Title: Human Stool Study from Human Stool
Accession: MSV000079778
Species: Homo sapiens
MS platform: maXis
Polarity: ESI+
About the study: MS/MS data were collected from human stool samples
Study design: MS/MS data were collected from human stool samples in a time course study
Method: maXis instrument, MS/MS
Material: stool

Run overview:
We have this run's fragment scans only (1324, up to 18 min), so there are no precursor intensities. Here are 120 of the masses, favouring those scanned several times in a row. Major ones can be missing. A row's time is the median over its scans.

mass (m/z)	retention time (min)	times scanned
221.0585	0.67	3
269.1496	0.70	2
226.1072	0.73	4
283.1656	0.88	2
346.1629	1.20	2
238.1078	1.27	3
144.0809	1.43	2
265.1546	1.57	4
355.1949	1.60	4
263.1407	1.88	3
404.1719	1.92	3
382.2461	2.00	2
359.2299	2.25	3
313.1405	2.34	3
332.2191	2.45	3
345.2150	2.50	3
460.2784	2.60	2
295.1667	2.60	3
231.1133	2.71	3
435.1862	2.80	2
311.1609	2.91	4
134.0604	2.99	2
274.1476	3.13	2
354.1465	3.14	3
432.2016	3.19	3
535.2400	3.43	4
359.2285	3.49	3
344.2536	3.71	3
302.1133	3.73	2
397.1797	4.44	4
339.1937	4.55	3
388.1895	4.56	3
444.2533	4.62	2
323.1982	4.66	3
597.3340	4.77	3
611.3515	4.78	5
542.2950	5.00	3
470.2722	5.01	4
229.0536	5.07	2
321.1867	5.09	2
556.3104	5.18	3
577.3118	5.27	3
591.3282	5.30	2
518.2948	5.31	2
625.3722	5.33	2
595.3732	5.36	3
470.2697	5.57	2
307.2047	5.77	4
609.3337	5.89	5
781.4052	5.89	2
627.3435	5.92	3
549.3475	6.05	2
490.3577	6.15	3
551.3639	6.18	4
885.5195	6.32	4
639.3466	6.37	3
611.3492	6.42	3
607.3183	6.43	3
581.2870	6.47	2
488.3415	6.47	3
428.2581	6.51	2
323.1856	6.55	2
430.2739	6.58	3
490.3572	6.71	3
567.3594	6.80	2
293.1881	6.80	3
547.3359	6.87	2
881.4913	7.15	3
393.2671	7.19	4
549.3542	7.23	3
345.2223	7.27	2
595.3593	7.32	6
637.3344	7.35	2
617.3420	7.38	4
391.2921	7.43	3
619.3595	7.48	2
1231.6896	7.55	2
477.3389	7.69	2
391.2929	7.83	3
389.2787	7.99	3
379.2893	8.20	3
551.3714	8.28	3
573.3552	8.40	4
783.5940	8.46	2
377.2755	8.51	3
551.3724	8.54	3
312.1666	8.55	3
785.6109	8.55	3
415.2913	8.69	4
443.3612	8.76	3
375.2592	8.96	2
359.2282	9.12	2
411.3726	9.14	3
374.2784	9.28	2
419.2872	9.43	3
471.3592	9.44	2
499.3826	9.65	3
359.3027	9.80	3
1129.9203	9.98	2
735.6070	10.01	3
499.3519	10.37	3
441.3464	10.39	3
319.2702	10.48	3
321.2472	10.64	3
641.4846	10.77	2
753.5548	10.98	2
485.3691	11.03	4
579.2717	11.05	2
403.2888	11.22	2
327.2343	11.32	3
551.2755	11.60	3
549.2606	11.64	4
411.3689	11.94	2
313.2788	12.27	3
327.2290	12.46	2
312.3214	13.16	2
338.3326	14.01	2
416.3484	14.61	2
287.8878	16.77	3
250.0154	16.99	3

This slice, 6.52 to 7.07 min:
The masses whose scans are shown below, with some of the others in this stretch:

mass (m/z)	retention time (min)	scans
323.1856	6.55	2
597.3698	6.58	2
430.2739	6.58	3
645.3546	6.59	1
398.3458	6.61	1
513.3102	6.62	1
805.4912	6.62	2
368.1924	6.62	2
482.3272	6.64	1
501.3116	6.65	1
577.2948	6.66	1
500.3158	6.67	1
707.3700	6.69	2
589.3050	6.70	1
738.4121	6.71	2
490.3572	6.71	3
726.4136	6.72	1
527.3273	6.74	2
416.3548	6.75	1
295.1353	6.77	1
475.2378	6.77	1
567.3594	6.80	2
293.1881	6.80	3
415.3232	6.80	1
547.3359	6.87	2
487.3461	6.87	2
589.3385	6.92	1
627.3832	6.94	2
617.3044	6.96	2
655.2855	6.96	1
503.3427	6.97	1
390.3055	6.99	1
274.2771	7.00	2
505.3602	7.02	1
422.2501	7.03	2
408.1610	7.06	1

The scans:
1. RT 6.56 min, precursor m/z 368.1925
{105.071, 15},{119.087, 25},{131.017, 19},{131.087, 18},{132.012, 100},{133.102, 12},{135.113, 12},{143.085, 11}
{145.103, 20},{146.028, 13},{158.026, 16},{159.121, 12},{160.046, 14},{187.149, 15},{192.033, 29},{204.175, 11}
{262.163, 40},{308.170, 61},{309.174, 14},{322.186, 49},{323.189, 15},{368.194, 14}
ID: C19H30NO4S+; most likely C19H29NO4S as [M+H]+. No structure assigned.
Assigned peaks:
- 105.071 = C8H9+
- 119.087 = C9H11+
- 131.017 = C5H7O2S+
- 131.087 = C10H11+
- 132.012 = C4H6NO2S+
- 133.102 = C10H13+
- 143.085 = C11H11+
- 145.103 = C11H13+
- 146.028 = C5H8NO2S+
- 158.026 = C6H8NO2S+
- 159.121 = C9H19S+
- 187.149 = C14H19+
- 192.033 = C6H10NO4S+
- 204.175 = C14H22N+
- 262.163 = C16H24NS+
- 308.170 = C17H26NO2S+
- 322.186 = C18H28NO2S+

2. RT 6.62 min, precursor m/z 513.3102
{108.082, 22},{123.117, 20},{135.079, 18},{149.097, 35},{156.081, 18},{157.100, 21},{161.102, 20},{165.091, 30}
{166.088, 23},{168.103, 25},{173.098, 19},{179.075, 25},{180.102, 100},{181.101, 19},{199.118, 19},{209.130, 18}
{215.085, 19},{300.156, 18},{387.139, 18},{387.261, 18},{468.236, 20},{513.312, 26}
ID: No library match. No formula scored well. Small ions: 108.082 C7H10N+.

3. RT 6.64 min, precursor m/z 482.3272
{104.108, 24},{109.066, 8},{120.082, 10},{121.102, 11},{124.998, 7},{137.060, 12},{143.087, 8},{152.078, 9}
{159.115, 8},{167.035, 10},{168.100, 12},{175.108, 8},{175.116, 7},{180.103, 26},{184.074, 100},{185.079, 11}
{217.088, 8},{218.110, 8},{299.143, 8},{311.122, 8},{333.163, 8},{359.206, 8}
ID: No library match. No formula scored well. Small ions: 121.102 C9H13+, 104.108 C5H14NO+. Possible markers: 104.108 (choline).

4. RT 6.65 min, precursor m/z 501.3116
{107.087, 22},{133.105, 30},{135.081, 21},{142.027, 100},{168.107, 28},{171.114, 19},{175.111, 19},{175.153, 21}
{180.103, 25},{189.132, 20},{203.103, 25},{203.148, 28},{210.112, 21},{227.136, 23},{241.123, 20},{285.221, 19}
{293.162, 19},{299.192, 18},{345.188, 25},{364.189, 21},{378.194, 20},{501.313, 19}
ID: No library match. No formula scored well. Small ions: 107.087 C8H11+.

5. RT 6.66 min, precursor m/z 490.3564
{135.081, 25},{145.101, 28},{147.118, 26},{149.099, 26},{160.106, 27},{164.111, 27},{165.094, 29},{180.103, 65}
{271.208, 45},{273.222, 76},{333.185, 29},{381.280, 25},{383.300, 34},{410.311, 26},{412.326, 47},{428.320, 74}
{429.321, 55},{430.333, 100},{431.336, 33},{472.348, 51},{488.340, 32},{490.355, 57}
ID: Best ion formula, uncertain: C29H48NO5+. This scan alone may not settle the call.
Assigned peaks:
- 135.081 = C9H11O+
- 145.101 = C11H13+
- 147.118 = C11H15+
- 271.208 = C19H27O+
- 273.222 = C19H29O+
- 381.280 = C26H37O2+
- 428.320 = C27H42NO3+
- 430.333 = C27H44NO3+
- 472.348 = C29H46NO4+
- 490.355 = precursor

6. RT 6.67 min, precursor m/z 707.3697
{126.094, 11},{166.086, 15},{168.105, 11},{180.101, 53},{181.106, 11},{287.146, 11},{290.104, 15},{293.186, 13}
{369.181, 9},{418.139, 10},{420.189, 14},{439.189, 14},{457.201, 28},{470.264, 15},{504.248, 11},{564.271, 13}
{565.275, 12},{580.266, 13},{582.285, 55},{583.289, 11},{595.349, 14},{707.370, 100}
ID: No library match. No formula scored well.

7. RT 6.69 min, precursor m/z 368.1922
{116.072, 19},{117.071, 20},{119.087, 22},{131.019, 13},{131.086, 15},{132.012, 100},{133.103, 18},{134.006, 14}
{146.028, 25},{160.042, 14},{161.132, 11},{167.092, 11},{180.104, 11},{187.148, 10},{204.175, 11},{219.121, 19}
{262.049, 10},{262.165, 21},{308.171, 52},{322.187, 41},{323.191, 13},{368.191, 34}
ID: C19H30NO4S+; most likely C19H29NO4S as [M+H]+. No structure assigned.
Assigned peaks:
- 116.072 = C5H10NO2+
- 117.071 = C9H9+
- 119.087 = C9H11+
- 131.086 = C10H11+
- 132.012 = C4H6NO2S+
- 134.006 = C7H4NS+
- 146.028 = C5H8NO2S+
- 160.042 = C6H10NO2S+
- 161.132 = C12H17+
- 187.148 = C14H19+
- 204.175 = C14H22N+
- 219.121 = C14H19S+
- 262.165 = C16H24NS+
- 308.171 = C17H26NO2S+
- 322.187 = C18H28NO2S+
- 368.191 = precursor

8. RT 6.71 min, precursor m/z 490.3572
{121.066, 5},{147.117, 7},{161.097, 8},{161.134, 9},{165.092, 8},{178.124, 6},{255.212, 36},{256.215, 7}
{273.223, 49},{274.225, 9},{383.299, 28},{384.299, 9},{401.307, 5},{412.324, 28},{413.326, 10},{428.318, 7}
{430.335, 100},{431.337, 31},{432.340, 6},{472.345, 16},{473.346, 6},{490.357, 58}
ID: C29H48NO5+; most likely C29H47NO5 as [M+H]+. No structure assigned. This scan alone may not settle the call.
Assigned peaks:
- 121.066 = C8H9O+
- 147.117 = C11H15+
- 161.097 = C11H13O+
- 161.134 = C12H17+
- 165.092 = C10H13O2+
- 178.124 = C11H16NO+
- 255.212 = C19H27+
- 273.223 = C19H29O+
- 383.299 = C26H39O2+
- 401.307 = C26H41O3+
- 412.324 = C27H42NO2+
- 428.318 = C27H42NO3+
- 430.335 = C27H44NO3+
- 472.345 = C29H46NO4+
- 490.357 = precursor

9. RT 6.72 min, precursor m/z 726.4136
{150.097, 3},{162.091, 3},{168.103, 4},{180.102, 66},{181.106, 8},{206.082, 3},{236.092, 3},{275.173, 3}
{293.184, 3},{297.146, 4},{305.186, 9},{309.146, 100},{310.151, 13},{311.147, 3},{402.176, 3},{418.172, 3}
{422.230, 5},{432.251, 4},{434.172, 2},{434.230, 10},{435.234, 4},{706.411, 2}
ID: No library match. No formula scored well.

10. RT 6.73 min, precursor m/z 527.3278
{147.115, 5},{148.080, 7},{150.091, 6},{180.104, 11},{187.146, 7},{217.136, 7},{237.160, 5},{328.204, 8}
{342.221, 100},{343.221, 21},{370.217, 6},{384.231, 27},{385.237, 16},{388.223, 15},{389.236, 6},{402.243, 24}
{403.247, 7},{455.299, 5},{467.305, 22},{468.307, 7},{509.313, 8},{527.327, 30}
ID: C29H43N4O5+; most likely C29H42N4O5 as [M+H]+. No structure assigned.
Assigned peaks:
- 147.115 = C6H15N2O2+
- 150.091 = C9H12NO+
- 187.146 = C9H19N2O2+
- 217.136 = C13H17N2O+
- 237.160 = C13H21N2O2+
- 328.204 = C19H26N3O2+
- 342.221 = C20H28N3O2+
- 385.237 = C24H33O4+
- 455.299 = C26H39N4O3+
- 467.305 = C27H39N4O3+
- 509.313 = C29H41N4O4+
- 527.327 = precursor

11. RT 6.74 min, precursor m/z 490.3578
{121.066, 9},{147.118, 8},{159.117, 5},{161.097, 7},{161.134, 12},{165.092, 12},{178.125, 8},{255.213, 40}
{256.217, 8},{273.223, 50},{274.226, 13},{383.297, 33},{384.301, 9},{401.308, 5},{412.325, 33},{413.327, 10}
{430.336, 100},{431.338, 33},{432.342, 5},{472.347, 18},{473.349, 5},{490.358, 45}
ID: Ion formula C29H48NO5+; adduct and structure open. This scan alone may not settle the call.
Assigned peaks:
- 121.066 = C8H9O+
- 147.118 = C11H15+
- 159.117 = C12H15+
- 161.097 = C11H13O+
- 161.134 = C12H17+
- 165.092 = C10H13O2+
- 178.125 = C11H16NO+
- 255.213 = C19H27+
- 273.223 = C19H29O+
- 383.297 = C26H39O2+
- 412.325 = C27H42NO2+
- 430.336 = C27H44NO3+
- 472.347 = C29H46NO4+
- 490.358 = precursor

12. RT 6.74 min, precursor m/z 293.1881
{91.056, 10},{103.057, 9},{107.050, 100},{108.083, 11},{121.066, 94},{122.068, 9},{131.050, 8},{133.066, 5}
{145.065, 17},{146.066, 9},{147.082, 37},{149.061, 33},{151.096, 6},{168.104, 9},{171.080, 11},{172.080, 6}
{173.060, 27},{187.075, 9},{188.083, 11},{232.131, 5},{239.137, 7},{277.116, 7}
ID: C16H25N2O3+; most likely C16H24N2O3 as [M+H]+. No structure assigned. This scan alone may not settle the call.
Assigned peaks:
- 91.056 = C7H7+
- 107.050 = C7H7O+
- 121.066 = C8H9O+
- 131.050 = C9H7O+
- 133.066 = C9H9O+
- 145.065 = C10H9O+
- 147.082 = C10H11O+
- 149.061 = C9H9O2+
- 232.131 = C14H18NO2+
- 239.137 = C12H19N2O3+

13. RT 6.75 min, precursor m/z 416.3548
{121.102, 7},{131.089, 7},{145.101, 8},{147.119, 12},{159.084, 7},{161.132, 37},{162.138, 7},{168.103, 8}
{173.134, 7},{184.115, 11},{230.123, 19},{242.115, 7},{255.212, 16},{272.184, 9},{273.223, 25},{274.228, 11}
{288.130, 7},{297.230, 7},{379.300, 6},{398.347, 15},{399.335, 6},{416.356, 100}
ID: Tentatively Tomatidine, CC1CCC2(NC1)OC1CC3C4CCC5CC(O)CCC5(C)C4CCC3(C)C1C2C (C27H45NO2, [M+H]+).

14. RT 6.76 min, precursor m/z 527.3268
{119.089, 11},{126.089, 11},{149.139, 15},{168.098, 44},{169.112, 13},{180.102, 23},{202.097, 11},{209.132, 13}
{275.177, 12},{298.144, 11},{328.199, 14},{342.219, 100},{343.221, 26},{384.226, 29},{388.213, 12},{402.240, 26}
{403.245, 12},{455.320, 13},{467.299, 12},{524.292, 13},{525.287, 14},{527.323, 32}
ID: Best ion formula, uncertain: C29H43N4O5+. This scan alone may not settle the call.
Assigned peaks:
- 149.139 = C5H17N4O+
- 168.098 = C4H14N3O4+
- 202.097 = C11H12N3O+
- 209.132 = C16H17+
- 298.144 = C18H20NO3+
- 342.219 = C20H28N3O2+
- 384.226 = C22H30N3O3+
- 388.213 = C22H30NO5+
- 467.299 = C27H39N4O3+
- 527.323 = precursor

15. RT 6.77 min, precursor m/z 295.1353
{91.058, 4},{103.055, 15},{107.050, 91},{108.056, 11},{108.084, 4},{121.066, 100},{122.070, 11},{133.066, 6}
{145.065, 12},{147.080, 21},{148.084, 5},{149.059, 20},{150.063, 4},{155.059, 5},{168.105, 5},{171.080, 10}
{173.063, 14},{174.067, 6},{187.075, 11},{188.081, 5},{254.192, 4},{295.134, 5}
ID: C19H19O3+; most likely C19H18O3 as [M+H]+. No structure assigned.
Assigned peaks:
- 103.055 = C8H7+
- 107.050 = C7H7O+
- 121.066 = C8H9O+
- 133.066 = C9H9O+
- 145.065 = C10H9O+
- 147.080 = C10H11O+
- 149.059 = C9H9O2+
- 171.080 = C12H11O+
- 187.075 = C12H11O2+
- 295.134 = precursor

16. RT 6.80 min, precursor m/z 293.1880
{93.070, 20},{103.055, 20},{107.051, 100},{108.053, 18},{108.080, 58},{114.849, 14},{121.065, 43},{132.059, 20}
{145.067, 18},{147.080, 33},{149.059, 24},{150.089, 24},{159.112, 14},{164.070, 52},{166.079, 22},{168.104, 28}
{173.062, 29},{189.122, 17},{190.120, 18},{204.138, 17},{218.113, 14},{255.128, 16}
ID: Best ion formula, uncertain: C16H25N2O3+. This scan alone may not settle the call.
Assigned peaks:
- 93.070 = C7H9+
- 103.055 = C8H7+
- 107.051 = C7H7O+
- 108.080 = C7H10N+
- 121.065 = C8H9O+
- 145.067 = C10H9O+
- 147.080 = C10H11O+
- 149.059 = C9H9O2+
- 159.112 = C7H15N2O2+
- 164.070 = C9H10NO2+
- 189.122 = C8H17N2O3+
- 204.138 = C13H18NO+

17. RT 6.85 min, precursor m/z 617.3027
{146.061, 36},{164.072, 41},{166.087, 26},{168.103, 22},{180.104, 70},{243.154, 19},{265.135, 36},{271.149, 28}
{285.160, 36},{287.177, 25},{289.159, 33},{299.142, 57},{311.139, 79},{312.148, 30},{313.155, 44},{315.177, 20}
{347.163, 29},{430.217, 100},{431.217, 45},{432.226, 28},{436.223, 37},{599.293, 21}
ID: C34H41N4O7+; most likely C34H40N4O7 as [M+H]+. No structure assigned. This scan alone may not settle the call.
Assigned peaks:
- 146.061 = C9H8NO+
- 164.072 = C9H10NO2+
- 166.087 = C9H12NO2+
- 168.103 = C9H14NO2+
- 265.135 = C17H17N2O+
- 285.160 = C17H21N2O2+
- 289.159 = C21H21O+
- 313.155 = C18H21N2O3+
- 432.226 = C26H30N3O3+
- 599.293 = C34H39N4O6+

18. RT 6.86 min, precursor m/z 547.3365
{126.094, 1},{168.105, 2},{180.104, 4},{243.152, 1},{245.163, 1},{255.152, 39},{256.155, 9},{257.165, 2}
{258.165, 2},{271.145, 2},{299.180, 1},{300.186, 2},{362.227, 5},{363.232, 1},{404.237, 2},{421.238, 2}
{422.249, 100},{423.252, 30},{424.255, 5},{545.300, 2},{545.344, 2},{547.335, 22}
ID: Best ion formula, uncertain: C24H51O13+. This scan alone may not settle the call. Some main peaks are unassigned, so the spectrum may be mixed.

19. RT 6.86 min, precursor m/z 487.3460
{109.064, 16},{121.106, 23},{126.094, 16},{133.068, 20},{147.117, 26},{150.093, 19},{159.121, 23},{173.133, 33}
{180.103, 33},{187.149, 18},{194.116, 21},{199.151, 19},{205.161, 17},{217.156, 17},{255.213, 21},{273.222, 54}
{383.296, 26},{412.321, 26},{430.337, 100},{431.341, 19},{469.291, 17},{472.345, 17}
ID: Best ion formula, uncertain: C30H47O5+. This scan alone may not settle the call. Some main peaks are unassigned, so the spectrum may be mixed.

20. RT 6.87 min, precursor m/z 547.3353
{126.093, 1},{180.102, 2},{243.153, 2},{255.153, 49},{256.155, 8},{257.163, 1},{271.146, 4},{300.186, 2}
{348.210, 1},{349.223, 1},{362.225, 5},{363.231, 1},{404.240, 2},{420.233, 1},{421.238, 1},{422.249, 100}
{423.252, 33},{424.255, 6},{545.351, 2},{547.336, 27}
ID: C32H43N4O4+; most likely C32H42N4O4 as [M+H]+. No structure assigned. Class: Tetrapyrroles and derivatives.
Assigned peaks:
- 362.225 = C23H28N3O+
- 422.249 = C30H32NO+

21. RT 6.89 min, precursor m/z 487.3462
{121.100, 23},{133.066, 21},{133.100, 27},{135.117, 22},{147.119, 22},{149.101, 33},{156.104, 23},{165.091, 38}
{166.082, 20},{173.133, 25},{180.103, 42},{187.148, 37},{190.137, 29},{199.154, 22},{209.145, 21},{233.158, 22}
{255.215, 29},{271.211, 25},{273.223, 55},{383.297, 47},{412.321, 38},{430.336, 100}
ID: Best ion formula, uncertain: C30H47O5+. This scan alone may not settle the call.

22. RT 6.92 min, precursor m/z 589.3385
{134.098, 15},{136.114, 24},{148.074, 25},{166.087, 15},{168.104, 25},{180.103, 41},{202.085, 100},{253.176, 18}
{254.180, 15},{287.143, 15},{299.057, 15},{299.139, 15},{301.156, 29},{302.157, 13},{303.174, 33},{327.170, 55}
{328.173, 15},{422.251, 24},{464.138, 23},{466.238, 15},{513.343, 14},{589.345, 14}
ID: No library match. No formula scored well. Small ions: 136.114 C9H14N+.

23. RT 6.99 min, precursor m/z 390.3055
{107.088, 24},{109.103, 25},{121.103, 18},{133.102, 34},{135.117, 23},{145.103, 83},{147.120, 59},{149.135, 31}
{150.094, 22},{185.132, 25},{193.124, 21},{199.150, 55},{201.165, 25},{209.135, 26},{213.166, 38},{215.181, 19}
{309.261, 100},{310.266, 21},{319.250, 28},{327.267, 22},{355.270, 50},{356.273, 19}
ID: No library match. Ranked ion formulas (unconfirmed): C21H44NO3S+ 0.18. Mass differences fit H2O + NH3 to 355.270. Small ions: 109.103 C8H13+.

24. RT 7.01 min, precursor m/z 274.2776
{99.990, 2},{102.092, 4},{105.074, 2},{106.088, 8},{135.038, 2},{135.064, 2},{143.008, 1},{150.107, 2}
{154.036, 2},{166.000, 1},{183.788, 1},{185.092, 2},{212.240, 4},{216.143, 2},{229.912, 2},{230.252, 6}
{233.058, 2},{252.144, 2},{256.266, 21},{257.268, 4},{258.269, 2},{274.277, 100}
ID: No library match. No formula scored well. Mass differences fit H2O to 256.266. Small ions: 106.088 C4H12NO2+.

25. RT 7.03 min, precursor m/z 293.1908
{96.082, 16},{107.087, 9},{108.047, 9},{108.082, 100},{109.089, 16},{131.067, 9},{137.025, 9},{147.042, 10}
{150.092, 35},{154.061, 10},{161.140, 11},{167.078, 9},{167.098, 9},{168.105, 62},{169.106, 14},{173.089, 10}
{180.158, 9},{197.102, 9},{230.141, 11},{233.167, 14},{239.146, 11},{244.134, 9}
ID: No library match. No formula scored well. Small ions: 161.140 C6H17N4O+, 108.082 C7H10N+, 107.087 C8H11+.

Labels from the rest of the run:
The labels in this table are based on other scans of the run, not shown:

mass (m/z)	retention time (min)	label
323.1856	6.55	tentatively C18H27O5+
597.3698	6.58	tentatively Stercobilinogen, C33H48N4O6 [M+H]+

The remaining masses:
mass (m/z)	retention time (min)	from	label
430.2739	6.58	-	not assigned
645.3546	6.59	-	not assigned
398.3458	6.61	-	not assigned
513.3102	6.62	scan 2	not assigned
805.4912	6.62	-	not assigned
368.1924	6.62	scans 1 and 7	probably C19H29NO4S [M+H]+
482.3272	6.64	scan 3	not assigned
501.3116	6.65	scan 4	not assigned
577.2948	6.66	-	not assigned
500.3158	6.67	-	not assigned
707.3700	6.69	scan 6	not assigned
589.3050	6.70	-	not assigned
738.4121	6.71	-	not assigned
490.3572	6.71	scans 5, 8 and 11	probably C29H47NO5 [M+H]+
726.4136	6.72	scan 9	not assigned
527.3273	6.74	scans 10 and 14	probably C29H42N4O5 [M+H]+
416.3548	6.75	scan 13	tentatively Tomatidine, C27H45NO2 [M+H]+
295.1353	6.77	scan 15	probably C19H18O3 [M+H]+
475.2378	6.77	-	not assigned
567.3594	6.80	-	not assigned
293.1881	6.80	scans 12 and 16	probably C16H24N2O3 [M+H]+
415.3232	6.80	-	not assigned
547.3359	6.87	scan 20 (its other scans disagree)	probably C32H42N4O4 [M+H]+
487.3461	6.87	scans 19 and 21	tentatively C30H47O5+ (the spectrum may be mixed)
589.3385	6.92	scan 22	not assigned
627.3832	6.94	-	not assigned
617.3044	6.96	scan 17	probably C34H40N4O7 [M+H]+
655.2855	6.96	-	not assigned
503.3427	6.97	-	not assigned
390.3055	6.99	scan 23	not assigned
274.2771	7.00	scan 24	not assigned
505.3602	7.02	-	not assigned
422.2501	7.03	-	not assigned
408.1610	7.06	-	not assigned